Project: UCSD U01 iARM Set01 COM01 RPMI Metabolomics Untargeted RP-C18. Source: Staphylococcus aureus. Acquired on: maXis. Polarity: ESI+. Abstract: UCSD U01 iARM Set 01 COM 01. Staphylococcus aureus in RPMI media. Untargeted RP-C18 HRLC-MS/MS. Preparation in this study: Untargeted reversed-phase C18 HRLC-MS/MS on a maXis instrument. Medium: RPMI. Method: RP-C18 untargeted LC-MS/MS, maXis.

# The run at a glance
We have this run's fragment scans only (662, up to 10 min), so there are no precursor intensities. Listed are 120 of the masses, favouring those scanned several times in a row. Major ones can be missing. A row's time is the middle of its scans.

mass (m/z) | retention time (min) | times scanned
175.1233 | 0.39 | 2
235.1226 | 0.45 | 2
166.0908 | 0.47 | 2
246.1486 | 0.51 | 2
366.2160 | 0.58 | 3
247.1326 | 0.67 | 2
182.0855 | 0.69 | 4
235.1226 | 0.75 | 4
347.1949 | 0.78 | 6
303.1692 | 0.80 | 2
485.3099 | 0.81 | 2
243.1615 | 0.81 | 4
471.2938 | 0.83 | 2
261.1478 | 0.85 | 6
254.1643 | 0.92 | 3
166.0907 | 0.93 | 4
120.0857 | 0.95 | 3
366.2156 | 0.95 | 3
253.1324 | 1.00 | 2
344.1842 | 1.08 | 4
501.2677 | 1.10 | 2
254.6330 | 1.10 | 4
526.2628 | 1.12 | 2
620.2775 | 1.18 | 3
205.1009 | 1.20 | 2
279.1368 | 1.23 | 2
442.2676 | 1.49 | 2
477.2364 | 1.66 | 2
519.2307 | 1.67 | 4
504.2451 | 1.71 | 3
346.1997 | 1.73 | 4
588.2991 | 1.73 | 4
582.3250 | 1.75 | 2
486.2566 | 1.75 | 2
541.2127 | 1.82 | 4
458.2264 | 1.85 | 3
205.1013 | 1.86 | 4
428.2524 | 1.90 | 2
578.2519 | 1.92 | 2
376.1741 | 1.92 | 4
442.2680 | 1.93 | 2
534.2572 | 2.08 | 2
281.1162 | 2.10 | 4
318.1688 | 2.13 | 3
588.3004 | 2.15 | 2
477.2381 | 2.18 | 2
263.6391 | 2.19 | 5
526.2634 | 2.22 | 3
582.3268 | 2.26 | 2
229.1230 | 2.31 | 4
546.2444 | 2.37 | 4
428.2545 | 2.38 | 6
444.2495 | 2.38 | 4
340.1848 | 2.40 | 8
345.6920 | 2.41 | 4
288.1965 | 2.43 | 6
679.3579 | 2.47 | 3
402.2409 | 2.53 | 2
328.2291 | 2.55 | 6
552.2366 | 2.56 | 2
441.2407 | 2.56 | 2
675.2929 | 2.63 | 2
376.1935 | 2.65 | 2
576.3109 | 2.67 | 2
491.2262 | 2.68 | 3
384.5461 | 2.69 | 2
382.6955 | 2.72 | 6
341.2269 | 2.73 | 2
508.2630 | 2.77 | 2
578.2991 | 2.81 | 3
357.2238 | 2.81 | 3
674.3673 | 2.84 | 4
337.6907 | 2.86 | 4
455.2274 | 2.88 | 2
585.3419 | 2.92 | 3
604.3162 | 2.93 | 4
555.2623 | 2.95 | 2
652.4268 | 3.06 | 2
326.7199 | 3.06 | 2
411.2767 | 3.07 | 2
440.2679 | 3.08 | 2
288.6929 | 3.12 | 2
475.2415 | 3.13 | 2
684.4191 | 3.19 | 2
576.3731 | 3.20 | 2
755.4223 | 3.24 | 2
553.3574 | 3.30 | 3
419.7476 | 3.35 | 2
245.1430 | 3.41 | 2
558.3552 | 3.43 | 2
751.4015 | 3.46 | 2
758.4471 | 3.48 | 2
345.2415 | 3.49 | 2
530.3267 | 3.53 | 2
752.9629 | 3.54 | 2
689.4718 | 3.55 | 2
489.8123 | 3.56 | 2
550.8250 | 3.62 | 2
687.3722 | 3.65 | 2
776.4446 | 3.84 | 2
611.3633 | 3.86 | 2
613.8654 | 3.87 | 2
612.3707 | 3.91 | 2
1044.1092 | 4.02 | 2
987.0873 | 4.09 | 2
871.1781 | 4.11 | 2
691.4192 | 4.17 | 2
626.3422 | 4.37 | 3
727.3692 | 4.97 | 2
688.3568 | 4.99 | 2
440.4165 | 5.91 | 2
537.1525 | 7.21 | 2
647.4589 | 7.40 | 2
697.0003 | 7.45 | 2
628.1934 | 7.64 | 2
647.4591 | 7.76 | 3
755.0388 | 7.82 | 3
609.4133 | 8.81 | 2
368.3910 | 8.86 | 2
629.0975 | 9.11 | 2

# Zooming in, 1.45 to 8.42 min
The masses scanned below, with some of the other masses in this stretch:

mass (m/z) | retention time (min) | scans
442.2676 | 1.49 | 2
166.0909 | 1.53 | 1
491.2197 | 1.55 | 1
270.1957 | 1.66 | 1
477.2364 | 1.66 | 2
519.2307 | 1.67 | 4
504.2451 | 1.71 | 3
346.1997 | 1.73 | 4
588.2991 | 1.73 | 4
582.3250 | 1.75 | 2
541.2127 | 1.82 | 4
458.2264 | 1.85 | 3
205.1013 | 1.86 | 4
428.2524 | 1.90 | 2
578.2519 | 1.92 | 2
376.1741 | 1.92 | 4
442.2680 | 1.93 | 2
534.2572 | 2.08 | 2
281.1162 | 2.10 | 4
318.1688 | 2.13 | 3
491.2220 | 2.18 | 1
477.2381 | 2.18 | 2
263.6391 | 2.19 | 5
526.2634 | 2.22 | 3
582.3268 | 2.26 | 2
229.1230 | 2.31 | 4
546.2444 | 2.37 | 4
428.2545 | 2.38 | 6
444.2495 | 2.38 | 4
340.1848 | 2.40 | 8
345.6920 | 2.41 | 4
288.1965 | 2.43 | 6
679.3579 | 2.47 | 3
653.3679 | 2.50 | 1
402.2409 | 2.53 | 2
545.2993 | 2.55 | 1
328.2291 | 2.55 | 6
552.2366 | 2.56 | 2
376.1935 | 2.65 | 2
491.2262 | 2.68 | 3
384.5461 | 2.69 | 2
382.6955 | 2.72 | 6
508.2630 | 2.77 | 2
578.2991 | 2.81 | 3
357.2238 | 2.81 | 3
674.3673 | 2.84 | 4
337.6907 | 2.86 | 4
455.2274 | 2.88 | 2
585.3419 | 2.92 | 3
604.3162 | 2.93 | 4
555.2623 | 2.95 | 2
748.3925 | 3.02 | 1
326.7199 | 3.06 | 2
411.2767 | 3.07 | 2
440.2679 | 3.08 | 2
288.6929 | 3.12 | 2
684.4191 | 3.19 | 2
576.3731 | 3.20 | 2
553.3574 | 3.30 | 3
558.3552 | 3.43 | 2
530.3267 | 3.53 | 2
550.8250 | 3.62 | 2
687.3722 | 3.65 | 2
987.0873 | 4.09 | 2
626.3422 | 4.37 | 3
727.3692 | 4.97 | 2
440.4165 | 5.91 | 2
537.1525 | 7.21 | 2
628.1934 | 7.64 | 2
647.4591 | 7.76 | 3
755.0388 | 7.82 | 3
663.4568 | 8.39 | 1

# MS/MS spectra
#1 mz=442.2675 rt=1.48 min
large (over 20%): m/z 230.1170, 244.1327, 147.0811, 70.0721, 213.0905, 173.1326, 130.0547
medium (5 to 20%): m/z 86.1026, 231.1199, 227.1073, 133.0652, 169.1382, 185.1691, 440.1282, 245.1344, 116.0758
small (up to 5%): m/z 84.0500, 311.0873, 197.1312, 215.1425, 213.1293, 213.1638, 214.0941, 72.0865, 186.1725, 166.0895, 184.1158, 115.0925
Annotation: Likely formula C20H35N5O6 ([M+H]+, ion C20H36N5O6+).
Structure candidates for C20H35N5O6 [M+H]+, most likely first: CCC(C)C(N)C(=O)NC(C(=O)N1CCCC1C(=O)NC(CC(N)=O)C(=O)O)C(C)C (in silico) 0.08; CC(C)CC(N)C(=O)NC(C(=O)N1CCCC1C(=O)NC(CC(N)=O)C(=O)O)C(C)C (in silico) 0.04; something else 0.88
Assigned peaks: 133.0652 = C9H9O+; 147.0811 = C10H11O+; 173.1326 = C13H17+; 213.0905 = C14H13O2+; 227.1073 = C15H15O2+; 230.1170 = C14H16NO2+

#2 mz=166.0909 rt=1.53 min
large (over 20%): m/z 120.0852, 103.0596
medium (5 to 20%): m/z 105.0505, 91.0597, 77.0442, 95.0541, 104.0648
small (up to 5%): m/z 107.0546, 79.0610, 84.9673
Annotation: Mass differences fit CH2O2 to 120.0852, C2H5NO2 to 91.0597. Formula: undetermined. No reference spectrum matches.

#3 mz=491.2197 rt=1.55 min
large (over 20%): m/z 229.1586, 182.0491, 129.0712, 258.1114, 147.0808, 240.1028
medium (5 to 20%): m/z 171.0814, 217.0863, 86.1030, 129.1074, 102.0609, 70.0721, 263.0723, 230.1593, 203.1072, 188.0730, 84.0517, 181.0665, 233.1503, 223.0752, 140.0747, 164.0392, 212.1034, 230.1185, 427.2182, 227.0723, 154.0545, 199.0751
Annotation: Likely formula C20H34N4O8S ([M+H]+, ion C20H35N4O8S+). Class: Polypeptides. This scan alone may not settle the call.
Assigned peaks: 129.0712 = C10H9+; 147.0808 = C10H11O+; 154.0545 = C4H12NO3S+; 164.0392 = C5H10NO3S+; 171.0814 = C12H11O+; 182.0491 = C5H12NO4S+; 203.1072 = C13H15O2+; 212.1034 = C9H14N3O3+; 217.0863 = C13H13O3+; 229.1586 = C16H21O+; 230.1185 = C14H16NO2+; 233.1503 = C10H21N2O4+

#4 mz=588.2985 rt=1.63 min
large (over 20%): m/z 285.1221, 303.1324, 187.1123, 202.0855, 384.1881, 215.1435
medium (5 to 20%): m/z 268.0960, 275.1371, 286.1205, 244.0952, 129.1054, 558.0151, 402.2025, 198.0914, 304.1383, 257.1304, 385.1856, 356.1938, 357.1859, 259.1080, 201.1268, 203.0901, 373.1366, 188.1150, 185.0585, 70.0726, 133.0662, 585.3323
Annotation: Likely formula C24H41N7O10 ([M+H]+, ion C24H42N7O10+). Class: Carboxylic acids and derivatives.
Assigned peaks: 133.0662 = C9H9O+; 187.1123 = C13H15O+; 198.0914 = C13H12NO+; 201.1268 = C14H17O+; 215.1435 = C15H19O+; 259.1080 = C14H15N2O3+; 373.1366 = C14H21N4O8+

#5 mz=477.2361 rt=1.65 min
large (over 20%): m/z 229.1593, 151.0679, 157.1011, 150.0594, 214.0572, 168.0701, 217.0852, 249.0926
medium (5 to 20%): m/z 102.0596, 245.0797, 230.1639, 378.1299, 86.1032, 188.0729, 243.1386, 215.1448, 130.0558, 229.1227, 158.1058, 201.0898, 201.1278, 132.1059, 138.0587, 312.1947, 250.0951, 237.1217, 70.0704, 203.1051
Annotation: Likely formula C20H36N4O7S ([M+H]+, ion C20H37N4O7S+). This scan alone may not settle the call.
Assigned peaks: 138.0587 = C4H12NO2S+; 150.0594 = C5H12NO2S+; 157.1011 = C12H13+; 168.0701 = C5H14NO3S+; 201.1278 = C14H17O+; 217.0852 = C13H13O3+; 229.1227 = C15H17O2+; 229.1593 = C16H21O+; 243.1386 = C16H19O2+; 378.1299 = C14H24N3O7S+ (loss of C6H13N)

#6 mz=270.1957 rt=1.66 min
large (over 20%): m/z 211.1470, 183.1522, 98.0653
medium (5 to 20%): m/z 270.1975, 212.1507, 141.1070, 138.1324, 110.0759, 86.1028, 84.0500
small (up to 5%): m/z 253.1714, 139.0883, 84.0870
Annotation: Ion formula probably C12H24N5O2+. This scan alone may not settle the call. Much of the strong signal is not assigned to this ion.

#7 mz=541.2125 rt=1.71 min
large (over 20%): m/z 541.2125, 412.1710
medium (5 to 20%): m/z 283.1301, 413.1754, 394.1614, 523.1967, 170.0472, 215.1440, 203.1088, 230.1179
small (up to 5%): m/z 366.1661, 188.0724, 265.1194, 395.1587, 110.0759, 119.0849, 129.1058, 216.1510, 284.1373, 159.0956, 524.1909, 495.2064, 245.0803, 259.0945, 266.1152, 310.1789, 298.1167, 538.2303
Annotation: Ion formula probably C21H34N4NaO11+.
Assigned peaks: 188.0724 = C11H10NO2+; 203.1088 = C13H15O2+; 215.1440 = C15H19O+; 216.1510 = C13H18N3+; 495.2064 = C20H32N4NaO9+ (loss of CH2O2); 523.1967 = C21H32N4NaO10+ (loss of H2O); 524.1909 = C21H31N3NaO11+ (loss of NH3); 541.2125 = precursor

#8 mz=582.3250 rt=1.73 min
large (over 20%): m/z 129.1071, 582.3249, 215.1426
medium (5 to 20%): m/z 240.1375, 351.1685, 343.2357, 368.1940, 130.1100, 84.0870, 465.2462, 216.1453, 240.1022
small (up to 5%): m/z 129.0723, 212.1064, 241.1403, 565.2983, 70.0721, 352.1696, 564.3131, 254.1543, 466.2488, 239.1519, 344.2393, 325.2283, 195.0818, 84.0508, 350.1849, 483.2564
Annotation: Likely formula C26H43N7O8 ([M+H]+, ion C26H44N7O8+).

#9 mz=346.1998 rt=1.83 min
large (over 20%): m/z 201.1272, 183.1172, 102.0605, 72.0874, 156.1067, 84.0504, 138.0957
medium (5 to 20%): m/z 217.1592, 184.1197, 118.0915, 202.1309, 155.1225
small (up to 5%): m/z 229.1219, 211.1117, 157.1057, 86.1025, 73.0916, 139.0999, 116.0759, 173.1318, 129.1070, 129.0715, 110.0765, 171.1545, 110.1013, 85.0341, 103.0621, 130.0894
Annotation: Ion formula probably C15H28N3O6+. This spectrum alone may not be enough to confirm it.
Structure candidates for C15H27N3O6 [M+H]+, most likely first: Leu-Val-Asp, CC(C)CC(N)C(=O)NC(C(=O)NC(CC(=O)O)C(=O)O)C(C)C 0.21; Ile-Val-Asp, CCC(C)C(N)C(=O)NC(C(=O)NC(CC(=O)O)C(=O)O)C(C)C 0.05; something else 0.74
Assigned peaks: 183.1172 = C14H15+; 201.1272 = C14H17O+

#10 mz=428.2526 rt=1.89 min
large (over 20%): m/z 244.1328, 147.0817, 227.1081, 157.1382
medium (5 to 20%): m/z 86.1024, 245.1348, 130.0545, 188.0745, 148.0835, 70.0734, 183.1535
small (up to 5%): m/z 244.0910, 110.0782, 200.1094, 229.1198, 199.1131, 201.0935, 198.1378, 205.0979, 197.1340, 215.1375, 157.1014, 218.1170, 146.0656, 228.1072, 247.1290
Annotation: Ion formula probably C19H34N5O6+.
Structure candidates for C19H33N5O6 [M+H]+, most likely first: CCC(C)C(NC(=O)C(C)N)C(=O)N1CCCC1C(=O)NC(CCC(N)=O)C(=O)O (in silico) 0.09; CC(C)CC(NC(=O)C(C)N)C(=O)N1CCCC1C(=O)NC(CCC(N)=O)C(=O)O (in silico) 0.04; something else 0.87
Assigned peaks: 147.0817 = C10H11O+; 227.1081 = C15H15O2+; 244.0910 = C9H14N3O5+

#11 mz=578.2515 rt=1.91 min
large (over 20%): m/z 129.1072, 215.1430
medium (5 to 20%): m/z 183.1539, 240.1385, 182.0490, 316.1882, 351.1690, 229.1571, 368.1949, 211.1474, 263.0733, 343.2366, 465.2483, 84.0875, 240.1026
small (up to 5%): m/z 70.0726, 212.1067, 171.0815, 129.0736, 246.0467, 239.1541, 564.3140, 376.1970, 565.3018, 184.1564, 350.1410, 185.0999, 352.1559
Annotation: Likely formula C23H39N5O10S ([M+H]+, ion C23H40N5O10S+). Much of the strong signal is not assigned to this ion.

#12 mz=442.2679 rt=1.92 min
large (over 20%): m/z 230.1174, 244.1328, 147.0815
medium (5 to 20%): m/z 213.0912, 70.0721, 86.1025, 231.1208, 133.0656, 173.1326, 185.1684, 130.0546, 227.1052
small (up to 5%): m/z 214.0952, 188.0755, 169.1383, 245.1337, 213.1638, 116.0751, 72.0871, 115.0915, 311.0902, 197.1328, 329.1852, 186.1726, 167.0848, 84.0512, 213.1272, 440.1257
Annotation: Likely formula C20H35N5O6 ([M+H]+, ion C20H36N5O6+).
Structure candidates for C20H35N5O6 [M+H]+, most likely first: CCC(C)C(N)C(=O)NC(C(=O)N1CCCC1C(=O)NC(CC(N)=O)C(=O)O)C(C)C (in silico) 0.08; CC(C)CC(N)C(=O)NC(C(=O)N1CCCC1C(=O)NC(CC(N)=O)C(=O)O)C(C)C (in silico) 0.04; something else 0.88
Assigned peaks: 133.0656 = C9H9O+; 147.0815 = C10H11O+; 173.1326 = C13H17+; 213.0912 = C14H13O2+; 230.1174 = C14H16NO2+

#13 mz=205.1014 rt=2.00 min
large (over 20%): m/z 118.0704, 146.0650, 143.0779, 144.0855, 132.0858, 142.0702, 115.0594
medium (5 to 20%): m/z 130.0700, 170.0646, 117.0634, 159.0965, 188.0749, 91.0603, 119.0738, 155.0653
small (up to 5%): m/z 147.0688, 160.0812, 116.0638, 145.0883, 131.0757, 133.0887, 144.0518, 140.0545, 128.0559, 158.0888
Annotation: Mass differences fit NH3 to 188.0749, H2O + NH3 to 170.0646, CH2O2 to 159.0965, C2H5NO2 to 130.0700. Formula: undetermined. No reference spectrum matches.

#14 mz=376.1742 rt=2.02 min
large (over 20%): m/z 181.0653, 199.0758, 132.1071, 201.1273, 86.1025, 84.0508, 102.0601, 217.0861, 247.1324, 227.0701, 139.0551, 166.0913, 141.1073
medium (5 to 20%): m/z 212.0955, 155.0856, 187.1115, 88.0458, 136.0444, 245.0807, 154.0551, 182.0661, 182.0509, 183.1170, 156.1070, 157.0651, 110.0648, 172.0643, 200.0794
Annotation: Mass differences fit C5H7NO3 to 247.1324. Formula: undetermined. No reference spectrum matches.

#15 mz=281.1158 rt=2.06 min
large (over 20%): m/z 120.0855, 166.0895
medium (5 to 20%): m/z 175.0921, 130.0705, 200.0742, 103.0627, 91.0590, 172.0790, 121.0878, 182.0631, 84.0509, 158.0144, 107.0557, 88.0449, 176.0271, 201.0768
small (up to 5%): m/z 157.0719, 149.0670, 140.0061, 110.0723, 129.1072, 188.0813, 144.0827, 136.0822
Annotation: [M+H]+ of C13H16N2O5; probably Asp-Phe, NC(CC(=O)O)C(=O)NC(Cc1ccccc1)C(=O)O or a near isomer.

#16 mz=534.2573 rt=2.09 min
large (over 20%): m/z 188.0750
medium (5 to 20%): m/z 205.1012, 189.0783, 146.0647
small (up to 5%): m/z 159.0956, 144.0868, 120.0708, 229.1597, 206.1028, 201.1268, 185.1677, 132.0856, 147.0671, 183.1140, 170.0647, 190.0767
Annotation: Ion formula probably C25H36N5O8+. This scan alone may not settle the call.

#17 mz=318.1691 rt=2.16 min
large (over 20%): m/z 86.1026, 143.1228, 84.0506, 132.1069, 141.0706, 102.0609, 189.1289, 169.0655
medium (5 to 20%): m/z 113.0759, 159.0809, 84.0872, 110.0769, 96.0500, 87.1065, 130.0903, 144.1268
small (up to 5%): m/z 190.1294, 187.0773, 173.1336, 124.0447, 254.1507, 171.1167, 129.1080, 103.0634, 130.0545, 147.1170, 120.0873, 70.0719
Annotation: Ion formula probably C13H24N3O6+. This spectrum alone may not be enough to confirm it. Much of the strong signal is not assigned to this ion.

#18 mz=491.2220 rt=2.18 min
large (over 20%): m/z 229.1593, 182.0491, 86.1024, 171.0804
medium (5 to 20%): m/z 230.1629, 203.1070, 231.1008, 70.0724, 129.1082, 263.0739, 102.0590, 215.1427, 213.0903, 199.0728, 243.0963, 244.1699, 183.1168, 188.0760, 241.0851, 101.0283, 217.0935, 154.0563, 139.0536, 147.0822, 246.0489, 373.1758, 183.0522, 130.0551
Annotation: Likely formula C20H34N4O8S ([M+H]+, ion C20H35N4O8S+). This scan alone may not settle the call.
Assigned peaks: 171.0804 = C12H11O+; 182.0491 = C5H12NO4S+; 183.1168 = C14H15+; 188.0760 = C8H14NO2S+; 203.1070 = C13H15O2+; 215.1427 = C15H19O+; 217.0935 = C7H13N4O4+; 229.1593 = C16H21O+; 231.1008 = C14H15O3+; 244.1699 = C16H22NO+

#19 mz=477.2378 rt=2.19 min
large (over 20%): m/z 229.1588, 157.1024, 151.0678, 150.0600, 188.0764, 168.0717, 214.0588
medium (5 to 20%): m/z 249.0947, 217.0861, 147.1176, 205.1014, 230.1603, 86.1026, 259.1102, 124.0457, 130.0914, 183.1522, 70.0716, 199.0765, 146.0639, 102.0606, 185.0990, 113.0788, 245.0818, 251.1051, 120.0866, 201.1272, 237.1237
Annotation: Likely formula C20H36N4O7S ([M+H]+, ion C20H37N4O7S+). This scan alone may not settle the call.
Structure candidates for C20H36N4O7S [M+H]+, most likely first: CCC(C)C(NC(=O)C1CCCN1C(=O)C(CCS(C)=O)NC(=O)C(N)C(C)O)C(=O)O (in silico) 0.07; CC(C)CC(NC(=O)C1CCCN1C(=O)C(CCS(C)=O)NC(=O)C(N)C(C)O)C(=O)O (in silico) 0.03; something else 0.90
Assigned peaks: 146.0639 = C6H12NOS+; 147.1176 = C11H15+; 150.0600 = C5H12NO2S+; 157.1024 = C12H13+; 185.0990 = C10H17OS+; 201.1272 = C14H17O+; 217.0861 = C13H13O3+; 229.1588 = C16H21O+; 237.1237 = C12H17N2O3+

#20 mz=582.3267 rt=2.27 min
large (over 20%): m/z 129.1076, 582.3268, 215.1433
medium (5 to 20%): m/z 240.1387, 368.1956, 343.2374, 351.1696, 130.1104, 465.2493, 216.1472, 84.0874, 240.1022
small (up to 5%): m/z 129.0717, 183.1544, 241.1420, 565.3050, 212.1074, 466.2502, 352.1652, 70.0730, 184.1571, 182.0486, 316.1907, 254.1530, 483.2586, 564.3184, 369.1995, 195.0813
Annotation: Likely formula C26H43N7O8 ([M+H]+, ion C26H44N7O8+).

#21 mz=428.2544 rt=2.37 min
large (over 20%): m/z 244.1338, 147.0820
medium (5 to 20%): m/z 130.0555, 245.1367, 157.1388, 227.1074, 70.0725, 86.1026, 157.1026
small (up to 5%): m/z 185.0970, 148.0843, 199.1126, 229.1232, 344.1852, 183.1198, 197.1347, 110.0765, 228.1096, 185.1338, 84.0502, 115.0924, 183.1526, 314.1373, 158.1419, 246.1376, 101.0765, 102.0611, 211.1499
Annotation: Ion formula probably C19H34N5O6+. Much of the strong signal is not assigned to this ion.

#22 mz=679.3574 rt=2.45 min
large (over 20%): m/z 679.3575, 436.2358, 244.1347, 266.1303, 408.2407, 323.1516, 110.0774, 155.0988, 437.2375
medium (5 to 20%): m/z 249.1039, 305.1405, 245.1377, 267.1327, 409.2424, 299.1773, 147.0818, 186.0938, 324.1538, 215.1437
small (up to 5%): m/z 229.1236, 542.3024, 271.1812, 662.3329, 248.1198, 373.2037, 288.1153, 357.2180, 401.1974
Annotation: Likely formula C29H46N10O9 ([M+H]+, ion C29H47N10O9+). Class: Polypeptides.
Structure candidates for C29H46N10O9 [M+H]+, most likely first: CC(C)CC(NC(=O)CNC(=O)C(CCC(N)=O)NC(=O)C(N)Cc1cnc[nH]1)C(=O)N1CCCC1C(=O)NC(CCC(N)=O)C(=O)O 0.46; CCC(C)C(NC(=O)CNC(=O)C(CCC(N)=O)NC(=O)C(N)Cc1cnc[nH]1)C(=O)N1CCCC1C(=O)NC(CCC(N)=O)C(=O)O (in silico) 0.05; something else 0.49
Assigned peaks: 147.0818 = C10H11O+; 215.1437 = C15H19O+; 662.3329 = C29H44N9O9+ (loss of NH3); 679.3575 = precursor

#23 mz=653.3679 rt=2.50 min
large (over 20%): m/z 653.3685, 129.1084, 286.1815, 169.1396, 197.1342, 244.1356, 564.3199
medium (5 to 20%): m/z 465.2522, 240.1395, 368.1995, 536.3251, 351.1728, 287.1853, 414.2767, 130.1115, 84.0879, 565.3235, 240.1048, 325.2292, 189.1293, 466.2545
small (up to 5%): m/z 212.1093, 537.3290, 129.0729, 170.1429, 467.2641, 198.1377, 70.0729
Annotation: Likely formula C29H48N8O9 ([M+H]+, ion C29H49N8O9+). This scan alone may not settle the call.
Structure candidates for C29H48N8O9 [M+H]+, most likely first: CC(NC(=O)C(NC(=O)C1CCCN1C(=O)C(CCCCN)NC(=O)C(CCC(N)=O)NC(=O)C1CCC(=O)N1)C(C)C)C(=O)O (in silico) 0.11; something else 0.89
Assigned peaks: 189.1293 = C13H17O+; 414.2767 = C24H36N3O3+; 564.3199 = C26H42N7O7+ (loss of C3H7NO2); 653.3685 = precursor

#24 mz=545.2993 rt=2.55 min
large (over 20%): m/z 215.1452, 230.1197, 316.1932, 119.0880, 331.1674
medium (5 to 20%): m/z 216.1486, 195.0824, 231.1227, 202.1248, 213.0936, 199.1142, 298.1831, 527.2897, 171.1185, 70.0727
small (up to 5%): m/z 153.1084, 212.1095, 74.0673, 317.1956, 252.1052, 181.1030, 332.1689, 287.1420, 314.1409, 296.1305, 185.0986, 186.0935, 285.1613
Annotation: Likely formula C23H40N6O9 ([M+H]+, ion C23H41N6O9+). This scan alone may not settle the call.
Structure candidates for C23H40N6O9 [M+H]+, most likely first: CC(C)C(NC(=O)C1CCCN1C(=O)C(NC(=O)C(CCC(N)=O)NC(=O)C(N)C(C)O)C(C)O)C(=O)O (in silico) 0.18; something else 0.82
Assigned peaks: 171.1185 = C13H15+; 202.1248 = C13H16NO+; 212.1095 = C14H14NO+; 215.1452 = C15H19O+; 230.1197 = C14H16NO2+; 298.1831 = C19H24NO2+; 316.1932 = C19H26NO3+

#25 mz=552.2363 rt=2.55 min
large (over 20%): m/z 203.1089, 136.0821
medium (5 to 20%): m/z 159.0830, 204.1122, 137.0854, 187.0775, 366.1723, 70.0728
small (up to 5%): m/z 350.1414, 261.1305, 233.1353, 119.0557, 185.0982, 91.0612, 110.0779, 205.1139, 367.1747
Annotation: Ion formula probably C24H34N5O10+. This scan alone may not settle the call.
Structure candidates for C24H33N5O10 [M+H]+, most likely first: CC(NC(=O)C(N)CC(=O)O)C(=O)NC(Cc1ccc(O)cc1)C(=O)N1CCCC1C(=O)NC(CO)C(=O)O 0.34; something else 0.66
Assigned peaks: 187.0775 = C12H11O2+; 203.1089 = C13H15O2+; 366.1723 = C22H24NO4+

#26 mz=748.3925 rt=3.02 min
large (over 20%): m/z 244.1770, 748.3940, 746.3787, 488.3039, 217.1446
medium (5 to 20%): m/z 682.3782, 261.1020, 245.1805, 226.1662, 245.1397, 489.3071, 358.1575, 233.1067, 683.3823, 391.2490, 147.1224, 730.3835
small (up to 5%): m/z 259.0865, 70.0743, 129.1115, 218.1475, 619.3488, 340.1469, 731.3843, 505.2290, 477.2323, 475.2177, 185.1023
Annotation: Formula C39H48F3N9O3 ([M+H]+), rings plus double bonds: 19. No structure assigned.
Assigned peaks: 619.3488 = C34H42F3N8+; 730.3835 = C39H47F3N9O2+ (loss of H2O); 748.3940 = precursor

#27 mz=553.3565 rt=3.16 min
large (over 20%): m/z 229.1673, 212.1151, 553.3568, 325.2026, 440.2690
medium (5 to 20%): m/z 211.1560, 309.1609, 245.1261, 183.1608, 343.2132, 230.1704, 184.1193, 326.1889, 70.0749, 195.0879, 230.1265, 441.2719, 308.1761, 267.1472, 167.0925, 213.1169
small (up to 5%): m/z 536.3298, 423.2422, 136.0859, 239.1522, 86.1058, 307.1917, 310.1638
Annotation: Formula only (level 4): ion C24H45N10O5+; adduct uncertain.
Assigned peaks: 136.0859 = C7H10N3+; 183.1608 = C9H19N4+; 184.1193 = C7H14N5O+; 195.0879 = C8H11N4O2+; 211.1560 = C10H19N4O+; 212.1151 = C8H14N5O2+; 229.1673 = C10H21N4O2+; 309.1609 = C8H21N8O5+; 423.2422 = C18H31N8O4+; 440.2690 = C18H34N9O4+; 536.3298 = C24H42N9O5+ (loss of NH3); 553.3568 = precursor

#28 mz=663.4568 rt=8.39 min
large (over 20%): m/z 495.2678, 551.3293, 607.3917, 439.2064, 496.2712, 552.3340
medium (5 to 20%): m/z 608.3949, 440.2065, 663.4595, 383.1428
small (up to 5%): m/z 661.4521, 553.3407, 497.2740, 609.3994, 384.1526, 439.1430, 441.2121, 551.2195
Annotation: C42H63O4P, seen as [M+H]+. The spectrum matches Tris(2,4-di-tert-butylphenyl)phosphate, CC(C)(C)c1ccc(OP(=O)(Oc2ccc(C(C)(C)C)cc2C(C)(C)C)Oc2ccc(C(C)(C)C)cc2C(C)(C)C)c(C(C)(C)C)c1 (MSI level 2). Compound class: Organic acids and derivatives > Organic phosphoric acids and derivatives.
Assigned peaks: 383.1428 = C22H24O4P+; 439.2064 = C26H32O4P+; 495.2678 = C30H40O4P+; 551.3293 = C34H48O4P+; 553.3407 = C34H50O4P+; 607.3917 = C38H56O4P+ (loss of C4H8)

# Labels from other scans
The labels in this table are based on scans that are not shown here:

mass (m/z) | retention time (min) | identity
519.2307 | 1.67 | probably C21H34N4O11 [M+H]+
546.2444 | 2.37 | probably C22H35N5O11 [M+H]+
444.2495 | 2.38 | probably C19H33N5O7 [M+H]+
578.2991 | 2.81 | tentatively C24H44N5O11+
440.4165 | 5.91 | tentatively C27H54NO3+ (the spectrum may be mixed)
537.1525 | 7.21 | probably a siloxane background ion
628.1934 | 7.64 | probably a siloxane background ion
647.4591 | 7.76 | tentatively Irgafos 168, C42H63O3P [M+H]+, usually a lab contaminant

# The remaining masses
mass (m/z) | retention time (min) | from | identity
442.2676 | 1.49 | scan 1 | probably C20H35N5O6 [M+H]+
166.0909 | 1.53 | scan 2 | unknown
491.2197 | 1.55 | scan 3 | probably C20H34N4O8S [M+H]+
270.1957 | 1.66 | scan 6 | tentatively C12H24N5O2+ (the spectrum may be mixed)
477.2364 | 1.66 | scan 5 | probably C20H36N4O7S [M+H]+
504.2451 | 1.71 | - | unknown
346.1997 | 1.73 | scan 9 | tentatively C15H28N3O6+
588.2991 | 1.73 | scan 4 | probably C24H41N7O10 [M+H]+
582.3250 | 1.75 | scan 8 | probably C26H43N7O8 [M+H]+
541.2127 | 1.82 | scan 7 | tentatively C21H34N4NaO11+
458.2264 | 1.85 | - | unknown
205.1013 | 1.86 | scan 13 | unknown
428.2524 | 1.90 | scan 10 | tentatively C19H34N5O6+
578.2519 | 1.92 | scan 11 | probably C23H39N5O10S [M+H]+ (the spectrum may be mixed)
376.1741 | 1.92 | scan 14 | unknown
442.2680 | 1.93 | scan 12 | probably C20H35N5O6 [M+H]+
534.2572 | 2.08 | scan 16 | tentatively C25H36N5O8+
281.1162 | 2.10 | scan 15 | likely Asp-Phe or an isomer, C13H16N2O5 [M+H]+
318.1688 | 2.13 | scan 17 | tentatively C13H24N3O6+ (the spectrum may be mixed)
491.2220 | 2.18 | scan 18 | probably C20H34N4O8S [M+H]+
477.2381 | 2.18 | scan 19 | probably C20H36N4O7S [M+H]+
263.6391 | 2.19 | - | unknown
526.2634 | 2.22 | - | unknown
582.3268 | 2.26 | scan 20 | probably C26H43N7O8 [M+H]+
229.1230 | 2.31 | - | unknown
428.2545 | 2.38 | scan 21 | tentatively C19H34N5O6+ (the spectrum may be mixed)
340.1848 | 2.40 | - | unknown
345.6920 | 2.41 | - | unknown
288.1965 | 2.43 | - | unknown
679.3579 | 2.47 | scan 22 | probably C29H46N10O9 [M+H]+
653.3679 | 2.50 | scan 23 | probably C29H48N8O9 [M+H]+
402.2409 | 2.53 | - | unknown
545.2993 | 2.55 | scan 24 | probably C23H40N6O9 [M+H]+
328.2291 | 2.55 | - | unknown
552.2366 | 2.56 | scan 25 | tentatively C24H34N5O10+
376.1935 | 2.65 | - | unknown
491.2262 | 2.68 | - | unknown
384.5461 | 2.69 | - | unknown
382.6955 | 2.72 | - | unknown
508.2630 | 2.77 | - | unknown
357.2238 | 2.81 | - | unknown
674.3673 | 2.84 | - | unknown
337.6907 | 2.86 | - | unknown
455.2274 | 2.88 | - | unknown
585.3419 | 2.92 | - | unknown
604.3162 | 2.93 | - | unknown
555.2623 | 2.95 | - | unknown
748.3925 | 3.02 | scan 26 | probably C39H48F3N9O3 [M+H]+
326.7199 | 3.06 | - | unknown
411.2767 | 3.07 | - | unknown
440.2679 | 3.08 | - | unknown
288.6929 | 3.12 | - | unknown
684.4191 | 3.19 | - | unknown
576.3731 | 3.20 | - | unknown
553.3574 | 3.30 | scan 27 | C24H45N10O5+
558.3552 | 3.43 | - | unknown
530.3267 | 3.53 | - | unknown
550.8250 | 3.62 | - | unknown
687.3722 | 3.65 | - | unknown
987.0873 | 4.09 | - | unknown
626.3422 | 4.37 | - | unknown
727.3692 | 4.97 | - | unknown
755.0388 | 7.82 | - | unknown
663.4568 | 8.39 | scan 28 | putatively Tris(2,4-di-tert-butylphenyl)phosphate, C42H63O4P [M+H]+, usually a lab contaminant